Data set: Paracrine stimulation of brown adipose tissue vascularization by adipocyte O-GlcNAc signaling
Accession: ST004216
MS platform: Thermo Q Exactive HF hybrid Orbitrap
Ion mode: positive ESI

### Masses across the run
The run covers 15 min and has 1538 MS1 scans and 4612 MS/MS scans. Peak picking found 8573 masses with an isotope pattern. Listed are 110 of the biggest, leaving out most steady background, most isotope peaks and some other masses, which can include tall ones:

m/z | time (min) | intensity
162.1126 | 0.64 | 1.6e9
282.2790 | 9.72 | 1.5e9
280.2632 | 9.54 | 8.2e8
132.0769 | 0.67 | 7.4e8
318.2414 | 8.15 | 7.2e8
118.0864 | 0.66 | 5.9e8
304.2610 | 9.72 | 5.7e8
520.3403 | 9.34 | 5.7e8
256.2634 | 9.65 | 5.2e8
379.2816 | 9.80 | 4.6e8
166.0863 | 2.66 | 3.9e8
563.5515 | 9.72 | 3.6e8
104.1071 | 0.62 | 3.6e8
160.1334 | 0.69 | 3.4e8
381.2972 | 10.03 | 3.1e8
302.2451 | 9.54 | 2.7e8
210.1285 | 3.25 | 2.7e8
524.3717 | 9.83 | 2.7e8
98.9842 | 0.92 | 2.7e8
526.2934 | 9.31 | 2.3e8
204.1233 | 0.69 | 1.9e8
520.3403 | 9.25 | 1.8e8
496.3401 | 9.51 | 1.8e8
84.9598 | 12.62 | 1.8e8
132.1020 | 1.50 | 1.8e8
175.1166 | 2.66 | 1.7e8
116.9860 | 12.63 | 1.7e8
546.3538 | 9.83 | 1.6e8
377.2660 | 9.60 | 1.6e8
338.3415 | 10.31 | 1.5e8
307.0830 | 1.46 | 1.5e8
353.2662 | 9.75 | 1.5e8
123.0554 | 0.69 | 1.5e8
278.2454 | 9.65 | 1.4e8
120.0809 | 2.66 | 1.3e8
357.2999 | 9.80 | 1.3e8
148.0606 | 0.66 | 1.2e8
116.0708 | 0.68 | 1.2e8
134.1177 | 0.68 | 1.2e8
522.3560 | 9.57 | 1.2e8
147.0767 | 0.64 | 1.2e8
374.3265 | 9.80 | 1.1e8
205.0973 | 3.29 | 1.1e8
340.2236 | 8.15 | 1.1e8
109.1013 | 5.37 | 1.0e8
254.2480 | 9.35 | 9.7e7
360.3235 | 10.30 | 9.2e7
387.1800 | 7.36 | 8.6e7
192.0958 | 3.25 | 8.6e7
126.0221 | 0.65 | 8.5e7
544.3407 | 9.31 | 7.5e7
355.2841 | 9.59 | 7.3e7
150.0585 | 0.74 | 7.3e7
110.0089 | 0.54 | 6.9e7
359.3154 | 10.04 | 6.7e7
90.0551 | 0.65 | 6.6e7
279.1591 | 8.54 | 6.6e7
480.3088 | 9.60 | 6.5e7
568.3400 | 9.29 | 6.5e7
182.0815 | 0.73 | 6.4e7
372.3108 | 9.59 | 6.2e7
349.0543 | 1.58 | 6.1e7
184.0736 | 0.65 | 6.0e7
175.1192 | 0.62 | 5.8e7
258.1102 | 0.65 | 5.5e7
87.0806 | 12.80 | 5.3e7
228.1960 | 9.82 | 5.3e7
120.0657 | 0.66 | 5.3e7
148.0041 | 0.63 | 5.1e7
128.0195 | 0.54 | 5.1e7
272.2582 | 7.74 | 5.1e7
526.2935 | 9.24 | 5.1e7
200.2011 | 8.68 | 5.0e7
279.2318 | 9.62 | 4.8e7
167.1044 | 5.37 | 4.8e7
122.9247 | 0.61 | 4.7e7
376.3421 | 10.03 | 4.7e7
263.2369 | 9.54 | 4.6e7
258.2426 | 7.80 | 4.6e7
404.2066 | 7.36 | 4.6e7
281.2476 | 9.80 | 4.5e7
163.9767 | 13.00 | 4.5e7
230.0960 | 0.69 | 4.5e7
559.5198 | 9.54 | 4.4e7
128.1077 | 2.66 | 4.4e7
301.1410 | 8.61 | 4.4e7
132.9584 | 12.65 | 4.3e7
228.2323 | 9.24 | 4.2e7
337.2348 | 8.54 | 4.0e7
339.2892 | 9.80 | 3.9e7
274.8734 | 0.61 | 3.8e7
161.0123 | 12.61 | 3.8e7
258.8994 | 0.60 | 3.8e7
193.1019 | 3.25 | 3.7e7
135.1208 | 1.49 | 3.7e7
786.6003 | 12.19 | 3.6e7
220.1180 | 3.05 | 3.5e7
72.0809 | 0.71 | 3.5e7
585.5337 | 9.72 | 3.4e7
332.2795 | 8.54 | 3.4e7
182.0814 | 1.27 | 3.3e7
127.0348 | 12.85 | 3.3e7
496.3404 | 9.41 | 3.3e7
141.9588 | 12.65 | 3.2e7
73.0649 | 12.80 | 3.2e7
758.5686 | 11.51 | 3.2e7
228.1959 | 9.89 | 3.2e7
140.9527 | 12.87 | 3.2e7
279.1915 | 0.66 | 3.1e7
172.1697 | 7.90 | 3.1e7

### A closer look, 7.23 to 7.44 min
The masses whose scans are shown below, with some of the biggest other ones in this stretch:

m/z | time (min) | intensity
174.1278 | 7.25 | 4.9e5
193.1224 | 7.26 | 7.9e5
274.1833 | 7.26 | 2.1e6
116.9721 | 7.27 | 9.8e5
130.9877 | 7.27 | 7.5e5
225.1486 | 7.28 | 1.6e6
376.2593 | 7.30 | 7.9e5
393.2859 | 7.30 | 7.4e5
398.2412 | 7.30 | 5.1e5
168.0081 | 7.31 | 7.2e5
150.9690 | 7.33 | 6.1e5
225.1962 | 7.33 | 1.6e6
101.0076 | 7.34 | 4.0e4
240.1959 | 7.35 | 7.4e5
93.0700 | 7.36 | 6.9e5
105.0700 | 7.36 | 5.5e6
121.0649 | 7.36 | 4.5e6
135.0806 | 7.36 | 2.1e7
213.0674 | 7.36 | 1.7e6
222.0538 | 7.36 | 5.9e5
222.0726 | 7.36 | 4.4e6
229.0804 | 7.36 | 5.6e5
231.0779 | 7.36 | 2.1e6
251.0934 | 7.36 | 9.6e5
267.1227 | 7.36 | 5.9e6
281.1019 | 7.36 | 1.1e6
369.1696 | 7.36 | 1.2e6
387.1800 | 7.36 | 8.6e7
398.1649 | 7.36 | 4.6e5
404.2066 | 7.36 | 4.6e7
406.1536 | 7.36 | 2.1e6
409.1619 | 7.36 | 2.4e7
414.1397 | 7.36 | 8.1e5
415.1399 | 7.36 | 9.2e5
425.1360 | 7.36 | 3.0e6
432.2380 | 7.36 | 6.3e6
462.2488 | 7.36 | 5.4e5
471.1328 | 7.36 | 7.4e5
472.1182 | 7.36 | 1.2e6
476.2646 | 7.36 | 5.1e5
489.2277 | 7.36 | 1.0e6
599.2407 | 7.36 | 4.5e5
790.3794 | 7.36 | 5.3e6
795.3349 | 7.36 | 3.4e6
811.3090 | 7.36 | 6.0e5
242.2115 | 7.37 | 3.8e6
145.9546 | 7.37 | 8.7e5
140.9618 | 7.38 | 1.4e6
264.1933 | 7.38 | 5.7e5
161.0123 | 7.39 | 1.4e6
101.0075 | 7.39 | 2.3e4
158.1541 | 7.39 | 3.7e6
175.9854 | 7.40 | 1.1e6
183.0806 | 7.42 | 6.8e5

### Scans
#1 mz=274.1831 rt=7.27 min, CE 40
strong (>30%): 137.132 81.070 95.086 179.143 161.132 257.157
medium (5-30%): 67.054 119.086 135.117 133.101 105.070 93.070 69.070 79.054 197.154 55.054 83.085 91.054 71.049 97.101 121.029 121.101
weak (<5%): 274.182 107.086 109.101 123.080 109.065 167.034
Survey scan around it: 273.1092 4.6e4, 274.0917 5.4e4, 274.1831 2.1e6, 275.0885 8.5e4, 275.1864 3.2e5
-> Composition C14H28NO2S+; not identified further. (p = 0.96)

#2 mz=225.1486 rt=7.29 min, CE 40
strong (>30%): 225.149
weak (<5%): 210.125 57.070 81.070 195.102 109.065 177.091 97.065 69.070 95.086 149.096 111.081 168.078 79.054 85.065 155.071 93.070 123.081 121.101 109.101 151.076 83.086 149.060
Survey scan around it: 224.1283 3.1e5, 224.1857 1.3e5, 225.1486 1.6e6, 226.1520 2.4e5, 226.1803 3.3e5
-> Fragments: 195.102 C11H15O3+, 177.091 C11H13O2+, 109.065 C7H9O+, 97.065 C6H9O+, 81.070 C6H9+, 57.070 C4H9+. C13H21O3+; most likely C13H20O3 as [M+H]+. No structure assigned. (p = 0.99)

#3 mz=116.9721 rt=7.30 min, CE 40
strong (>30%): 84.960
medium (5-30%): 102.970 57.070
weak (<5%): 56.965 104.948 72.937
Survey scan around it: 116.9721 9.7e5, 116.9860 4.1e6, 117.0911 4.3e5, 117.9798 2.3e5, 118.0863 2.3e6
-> Likely inorganic or metal-containing ion. (p = 0.80) The spectrum may be mixed.

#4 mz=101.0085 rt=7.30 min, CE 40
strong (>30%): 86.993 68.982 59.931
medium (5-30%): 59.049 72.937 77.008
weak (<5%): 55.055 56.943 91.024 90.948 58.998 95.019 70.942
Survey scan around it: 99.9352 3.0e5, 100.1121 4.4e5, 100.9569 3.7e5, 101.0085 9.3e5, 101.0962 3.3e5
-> Likely magnesium adduct ion: MgC2H5O3+. (p = 0.97)

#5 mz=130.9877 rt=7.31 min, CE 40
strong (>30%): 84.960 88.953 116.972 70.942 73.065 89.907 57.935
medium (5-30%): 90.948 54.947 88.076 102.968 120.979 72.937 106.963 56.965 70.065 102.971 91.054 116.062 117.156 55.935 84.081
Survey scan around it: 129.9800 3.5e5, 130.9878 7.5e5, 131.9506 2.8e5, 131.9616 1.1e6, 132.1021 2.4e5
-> Likely inorganic or metal-containing ion. (p = 0.80)

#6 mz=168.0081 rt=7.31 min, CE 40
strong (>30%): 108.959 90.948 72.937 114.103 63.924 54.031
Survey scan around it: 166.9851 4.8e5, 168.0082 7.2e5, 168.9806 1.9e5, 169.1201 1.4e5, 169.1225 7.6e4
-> Likely inorganic or metal-containing ion. (p = 0.80)

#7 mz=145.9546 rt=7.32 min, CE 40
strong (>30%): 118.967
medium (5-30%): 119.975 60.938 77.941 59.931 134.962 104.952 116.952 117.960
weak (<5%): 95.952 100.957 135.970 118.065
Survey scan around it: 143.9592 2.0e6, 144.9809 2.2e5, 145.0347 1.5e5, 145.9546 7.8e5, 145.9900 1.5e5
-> Likely inorganic or metal-containing ion. (p = 0.80)

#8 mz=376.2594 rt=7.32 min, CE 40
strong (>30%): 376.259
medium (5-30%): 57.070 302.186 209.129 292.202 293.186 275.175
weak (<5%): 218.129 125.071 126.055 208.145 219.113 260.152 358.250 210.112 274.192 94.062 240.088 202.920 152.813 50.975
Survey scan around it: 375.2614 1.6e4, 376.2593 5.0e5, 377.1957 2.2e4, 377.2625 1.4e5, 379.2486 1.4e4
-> Peaks explained: 302.186 C17H24N3O2+, 292.202 C16H26N3O2+, 209.129 C11H17N2O2+, 57.070 C4H9+. [M+H]+ of C21H33N3O3, probably CC(C)(C)C(=O)Nc1cc(NC(=O)C(C)(C)C)cc(NC(=O)C(C)(C)C)c1. (p = 0.75). Class: Benzene and substituted derivatives.
Structure candidates for C21H33N3O3 [M+H]+, most likely first:
- 0.75 CC(C)(C)C(=O)Nc1cc(NC(=O)C(C)(C)C)cc(NC(=O)C(C)(C)C)c1
- 0.25 none of these

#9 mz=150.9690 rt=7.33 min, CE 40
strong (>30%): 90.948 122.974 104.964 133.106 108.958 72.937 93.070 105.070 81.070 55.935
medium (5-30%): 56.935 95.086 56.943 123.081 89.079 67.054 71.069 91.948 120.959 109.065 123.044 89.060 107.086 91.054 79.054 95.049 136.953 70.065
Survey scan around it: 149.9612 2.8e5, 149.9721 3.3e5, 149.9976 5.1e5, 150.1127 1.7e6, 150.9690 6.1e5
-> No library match. No confident formula. Mass differences fit CO to 122.974, C2H2O to 108.958, CH2O2 to 104.964, C2H4O2 to 90.948.

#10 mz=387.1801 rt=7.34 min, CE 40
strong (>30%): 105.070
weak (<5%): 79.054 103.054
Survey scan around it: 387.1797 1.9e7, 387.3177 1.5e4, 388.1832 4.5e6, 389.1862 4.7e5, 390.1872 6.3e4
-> Composition C22H27O6+; not identified further. (p = 0.99)

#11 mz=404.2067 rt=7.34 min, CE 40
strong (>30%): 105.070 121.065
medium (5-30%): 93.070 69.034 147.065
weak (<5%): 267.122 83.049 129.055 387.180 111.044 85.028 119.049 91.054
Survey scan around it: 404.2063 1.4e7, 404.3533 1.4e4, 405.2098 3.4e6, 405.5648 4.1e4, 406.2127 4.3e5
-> Appears at about the same time as scan 10, and together they fit one molecule, C22H26O6, as [M+H]+ there and [M+NH4]+ here. The ion is then C22H30NO6+.
Structure candidates for C22H26O6 [M+NH4]+, most likely first:
- 0.47 Cc1ccc(C2OC3COC(c4ccc(C)cc4)OC3C(C(O)CO)O2)cc1
- 0.09 Cc1ccc(C2OCC(C(O)C(O)C3COC(c4ccc(C)cc4)O3)O2)cc1
- 0.04 Cc1ccccc1C1OC2COC(c3ccccc3C)OC2C(C(O)CO)O1
- 0.03 Cc1ccc(C2OCC(C3OC(c4ccc(C)cc4)OC3C(O)CO)O2)cc1
- 0.37 none of these

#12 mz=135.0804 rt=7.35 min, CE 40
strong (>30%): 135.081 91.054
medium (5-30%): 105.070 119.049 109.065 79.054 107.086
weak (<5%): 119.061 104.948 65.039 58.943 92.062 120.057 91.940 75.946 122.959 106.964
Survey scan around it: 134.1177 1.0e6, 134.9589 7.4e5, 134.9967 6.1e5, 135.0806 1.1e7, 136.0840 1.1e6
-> Peaks explained: 119.049 C8H7O+, 109.065 C7H9O+, 105.070 C8H9+, 91.054 C7H7+. Composition C9H11O+; not identified further. (p = 1.00)

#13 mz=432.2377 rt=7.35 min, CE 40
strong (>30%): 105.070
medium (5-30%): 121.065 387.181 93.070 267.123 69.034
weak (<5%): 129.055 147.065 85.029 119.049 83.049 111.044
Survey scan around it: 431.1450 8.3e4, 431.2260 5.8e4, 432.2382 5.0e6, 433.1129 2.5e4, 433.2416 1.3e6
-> Assigned ions: 387.181 C22H27O6+, 121.065 C8H9O+, 105.070 C8H9+, 93.070 C7H9+. Best ion formula, uncertain: C24H34NO6+. (p = 0.85)

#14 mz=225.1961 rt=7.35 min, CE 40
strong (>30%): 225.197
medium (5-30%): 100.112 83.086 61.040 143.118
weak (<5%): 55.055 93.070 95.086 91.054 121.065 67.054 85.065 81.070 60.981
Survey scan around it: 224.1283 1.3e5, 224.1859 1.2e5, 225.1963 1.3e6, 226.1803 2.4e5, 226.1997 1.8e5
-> Assigned ions: 143.118 C7H15N2O+, 100.112 C6H14N+, 83.086 C6H11+, 55.055 C4H7+. Level 2: Dicyclohexylurea | C13H24N2O | [M+H]+ | O=C(NC1CCCCC1)NC1CCCCC1. Compound class: Organic acids and derivatives > Organic carbonic acids and derivatives.

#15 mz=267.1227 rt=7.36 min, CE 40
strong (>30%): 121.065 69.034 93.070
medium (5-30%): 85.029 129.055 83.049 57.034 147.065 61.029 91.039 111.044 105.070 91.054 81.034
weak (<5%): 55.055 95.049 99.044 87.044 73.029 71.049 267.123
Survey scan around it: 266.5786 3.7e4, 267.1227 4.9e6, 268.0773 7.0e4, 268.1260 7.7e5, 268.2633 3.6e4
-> Assigned product ions: 129.055 C6H9O3+, 121.065 C8H9O+, 93.070 C7H9+, 85.029 C4H5O2+, 83.049 C5H7O+, 69.034 C4H5O+. Composition C14H19O5+; not identified further. (p = 1.00)

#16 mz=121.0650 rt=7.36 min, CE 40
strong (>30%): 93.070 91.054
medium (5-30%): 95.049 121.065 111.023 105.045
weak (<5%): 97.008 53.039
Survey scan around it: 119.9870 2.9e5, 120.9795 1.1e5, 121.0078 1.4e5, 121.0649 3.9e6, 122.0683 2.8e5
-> Comes out with scan 11, which has this ion among its fragments, so it may be a piece broken off in the ion source. Going by this scan only: Assigned ions: 95.049 C6H7O+, 93.070 C7H9+, 91.054 C7H7+. Composition C8H9O+; not identified further. (p = 1.00) Class: Benzene and substituted derivatives.

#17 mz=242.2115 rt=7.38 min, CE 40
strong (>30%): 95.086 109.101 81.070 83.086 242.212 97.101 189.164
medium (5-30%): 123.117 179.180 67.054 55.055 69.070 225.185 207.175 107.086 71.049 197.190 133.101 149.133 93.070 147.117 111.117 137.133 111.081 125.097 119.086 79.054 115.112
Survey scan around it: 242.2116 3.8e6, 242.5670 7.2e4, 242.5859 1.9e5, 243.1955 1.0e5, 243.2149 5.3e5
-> Peaks explained: 109.101 C8H13+, 95.086 C7H11+, 81.070 C6H9+. Composition C14H28NO2+; not identified further. (p = 0.99)

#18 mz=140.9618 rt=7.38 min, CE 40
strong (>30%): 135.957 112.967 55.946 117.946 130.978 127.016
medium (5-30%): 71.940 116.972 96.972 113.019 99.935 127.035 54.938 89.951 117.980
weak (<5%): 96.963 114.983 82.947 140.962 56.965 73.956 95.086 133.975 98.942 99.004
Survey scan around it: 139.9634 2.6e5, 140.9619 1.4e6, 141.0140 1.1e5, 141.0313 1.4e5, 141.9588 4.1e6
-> Likely inorganic or metal-containing ion. (p = 0.80)

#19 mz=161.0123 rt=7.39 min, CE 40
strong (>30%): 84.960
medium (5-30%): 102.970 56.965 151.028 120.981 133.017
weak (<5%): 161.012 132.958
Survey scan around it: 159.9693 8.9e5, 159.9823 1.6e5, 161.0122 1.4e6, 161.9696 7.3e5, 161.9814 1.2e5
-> Likely calcium adduct ion: CaC4H9O4+. (p = 0.79)

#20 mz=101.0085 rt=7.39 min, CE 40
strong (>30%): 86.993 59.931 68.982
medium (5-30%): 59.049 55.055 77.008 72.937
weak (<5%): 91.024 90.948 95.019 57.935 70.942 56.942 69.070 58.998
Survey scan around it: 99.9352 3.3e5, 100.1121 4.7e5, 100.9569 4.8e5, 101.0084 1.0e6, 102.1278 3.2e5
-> Likely magnesium adduct ion: MgC2H5O3+. (p = 0.97) The spectrum may be mixed.

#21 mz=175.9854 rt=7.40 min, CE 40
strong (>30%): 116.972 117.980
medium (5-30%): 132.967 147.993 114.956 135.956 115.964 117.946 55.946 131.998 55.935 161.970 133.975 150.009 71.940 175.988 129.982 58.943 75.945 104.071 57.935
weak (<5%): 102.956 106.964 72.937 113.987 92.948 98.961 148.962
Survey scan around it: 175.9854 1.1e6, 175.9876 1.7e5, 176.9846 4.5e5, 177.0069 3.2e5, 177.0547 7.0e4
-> Likely inorganic or metal-containing ion. (p = 0.80)

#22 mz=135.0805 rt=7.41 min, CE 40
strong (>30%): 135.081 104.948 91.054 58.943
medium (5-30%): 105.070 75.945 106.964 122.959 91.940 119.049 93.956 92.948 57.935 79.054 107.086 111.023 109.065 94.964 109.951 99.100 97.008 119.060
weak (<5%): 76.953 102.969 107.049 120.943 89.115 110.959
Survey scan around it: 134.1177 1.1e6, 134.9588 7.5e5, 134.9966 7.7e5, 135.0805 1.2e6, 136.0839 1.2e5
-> Composition C9H11O+; not identified further. The spectrum may be mixed.

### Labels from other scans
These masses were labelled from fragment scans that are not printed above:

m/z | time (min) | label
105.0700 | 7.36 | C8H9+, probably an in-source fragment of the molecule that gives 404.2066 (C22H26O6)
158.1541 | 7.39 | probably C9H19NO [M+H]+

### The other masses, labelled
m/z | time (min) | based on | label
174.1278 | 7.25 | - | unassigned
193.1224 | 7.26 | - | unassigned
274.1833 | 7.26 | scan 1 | C14H28NO2S+
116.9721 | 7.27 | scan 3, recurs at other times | probably an inorganic or metal-containing ion (perhaps background, or a peak's tail)
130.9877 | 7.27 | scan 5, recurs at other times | probably an inorganic or metal-containing ion (perhaps background, or a peak's tail)
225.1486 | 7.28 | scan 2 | probably C13H20O3 [M+H]+
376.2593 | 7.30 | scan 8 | likely CC(C)(C)C(=O)Nc1cc(NC(=O)C(C)(C)C)cc(NC(=O)C(C)(C)C)c1, C21H33N3O3 [M+H]+, usually a lab contaminant
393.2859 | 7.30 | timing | probably [M+NH4]+ of the molecule that gives 376.2593 (C21H33N3O3), usually a lab contaminant
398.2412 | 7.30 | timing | probably [M+Na]+ of the molecule that gives 376.2593 (C21H33N3O3), usually a lab contaminant
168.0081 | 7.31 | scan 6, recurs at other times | probably an inorganic or metal-containing ion (perhaps background, or a peak's tail)
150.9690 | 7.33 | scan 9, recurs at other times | unassigned (perhaps background, or a peak's tail)
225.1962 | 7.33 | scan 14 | putatively Dicyclohexylurea, C13H24N2O [M+H]+, usually a lab contaminant
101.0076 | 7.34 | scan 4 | probably a magnesium adduct ion
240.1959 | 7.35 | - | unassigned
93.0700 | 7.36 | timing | probably an in-source fragment of the molecule that gives 404.2066 (C22H26O6)
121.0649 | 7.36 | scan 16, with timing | C8H9O+, probably an in-source fragment of the molecule that gives 404.2066 (C22H26O6)
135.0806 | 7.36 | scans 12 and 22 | C9H11O+
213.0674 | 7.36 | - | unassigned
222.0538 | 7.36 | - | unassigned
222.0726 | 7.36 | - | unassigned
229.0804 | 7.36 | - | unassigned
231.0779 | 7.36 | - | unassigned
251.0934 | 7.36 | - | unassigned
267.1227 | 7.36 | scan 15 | C14H19O5+
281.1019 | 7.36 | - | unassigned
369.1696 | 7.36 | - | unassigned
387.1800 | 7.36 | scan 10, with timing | probably [M+H]+ of the molecule that gives 404.2066 (C22H26O6)
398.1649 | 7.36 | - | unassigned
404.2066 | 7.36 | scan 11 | probably C22H26O6 [M+NH4]+
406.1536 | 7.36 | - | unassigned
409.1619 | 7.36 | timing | probably [M+Na]+ of the molecule that gives 404.2066 (C22H26O6)
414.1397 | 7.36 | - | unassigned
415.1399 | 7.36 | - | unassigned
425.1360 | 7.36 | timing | probably [M+K]+ of the molecule that gives 404.2066 (C22H26O6)
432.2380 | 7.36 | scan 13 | tentatively C24H34NO6+
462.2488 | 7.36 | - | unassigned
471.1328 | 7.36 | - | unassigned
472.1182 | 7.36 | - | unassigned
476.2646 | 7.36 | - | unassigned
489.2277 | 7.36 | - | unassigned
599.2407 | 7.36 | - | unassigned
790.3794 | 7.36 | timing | probably [2M+NH4]+ of the molecule that gives 404.2066 (C22H26O6)
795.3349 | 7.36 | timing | probably [2M+Na]+ of the molecule that gives 404.2066 (C22H26O6)
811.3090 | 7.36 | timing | probably [2M+K]+ of the molecule that gives 404.2066 (C22H26O6)
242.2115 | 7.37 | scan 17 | C14H28NO2+
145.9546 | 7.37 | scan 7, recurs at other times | probably an inorganic or metal-containing ion (perhaps background, or a peak's tail)
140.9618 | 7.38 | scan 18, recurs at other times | probably an inorganic or metal-containing ion (perhaps background, or a peak's tail)
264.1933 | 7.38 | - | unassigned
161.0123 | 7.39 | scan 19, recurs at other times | probably a calcium adduct ion (perhaps background, or a peak's tail)
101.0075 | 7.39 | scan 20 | probably a magnesium adduct ion
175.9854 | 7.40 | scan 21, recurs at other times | probably an inorganic or metal-containing ion (perhaps background, or a peak's tail)
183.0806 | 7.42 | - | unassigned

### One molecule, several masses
- At 7.30 min, 3 masses probably come from one molecule, likely CC(C)(C)C(=O)Nc1cc(NC(=O)C(C)(C)C)cc(NC(=O)C(C)(C)C)c1 (C21H33N3O3), usually a lab contaminant: 376.2593 [M+H]+, 398.2412 [M+Na]+ and 393.2859 [M+NH4]+.
- At 7.36 min, 10 masses probably come from one molecule, C22H26O6: 404.2066 [M+NH4]+, 387.1800 [M+H]+, 409.1619 [M+Na]+, 425.1360 [M+K]+, 795.3349 [2M+Na]+, 790.3794 [2M+NH4]+, 811.3090 [2M+K]+, 93.0700 fragment, 105.0700 fragment and 121.0649 fragment.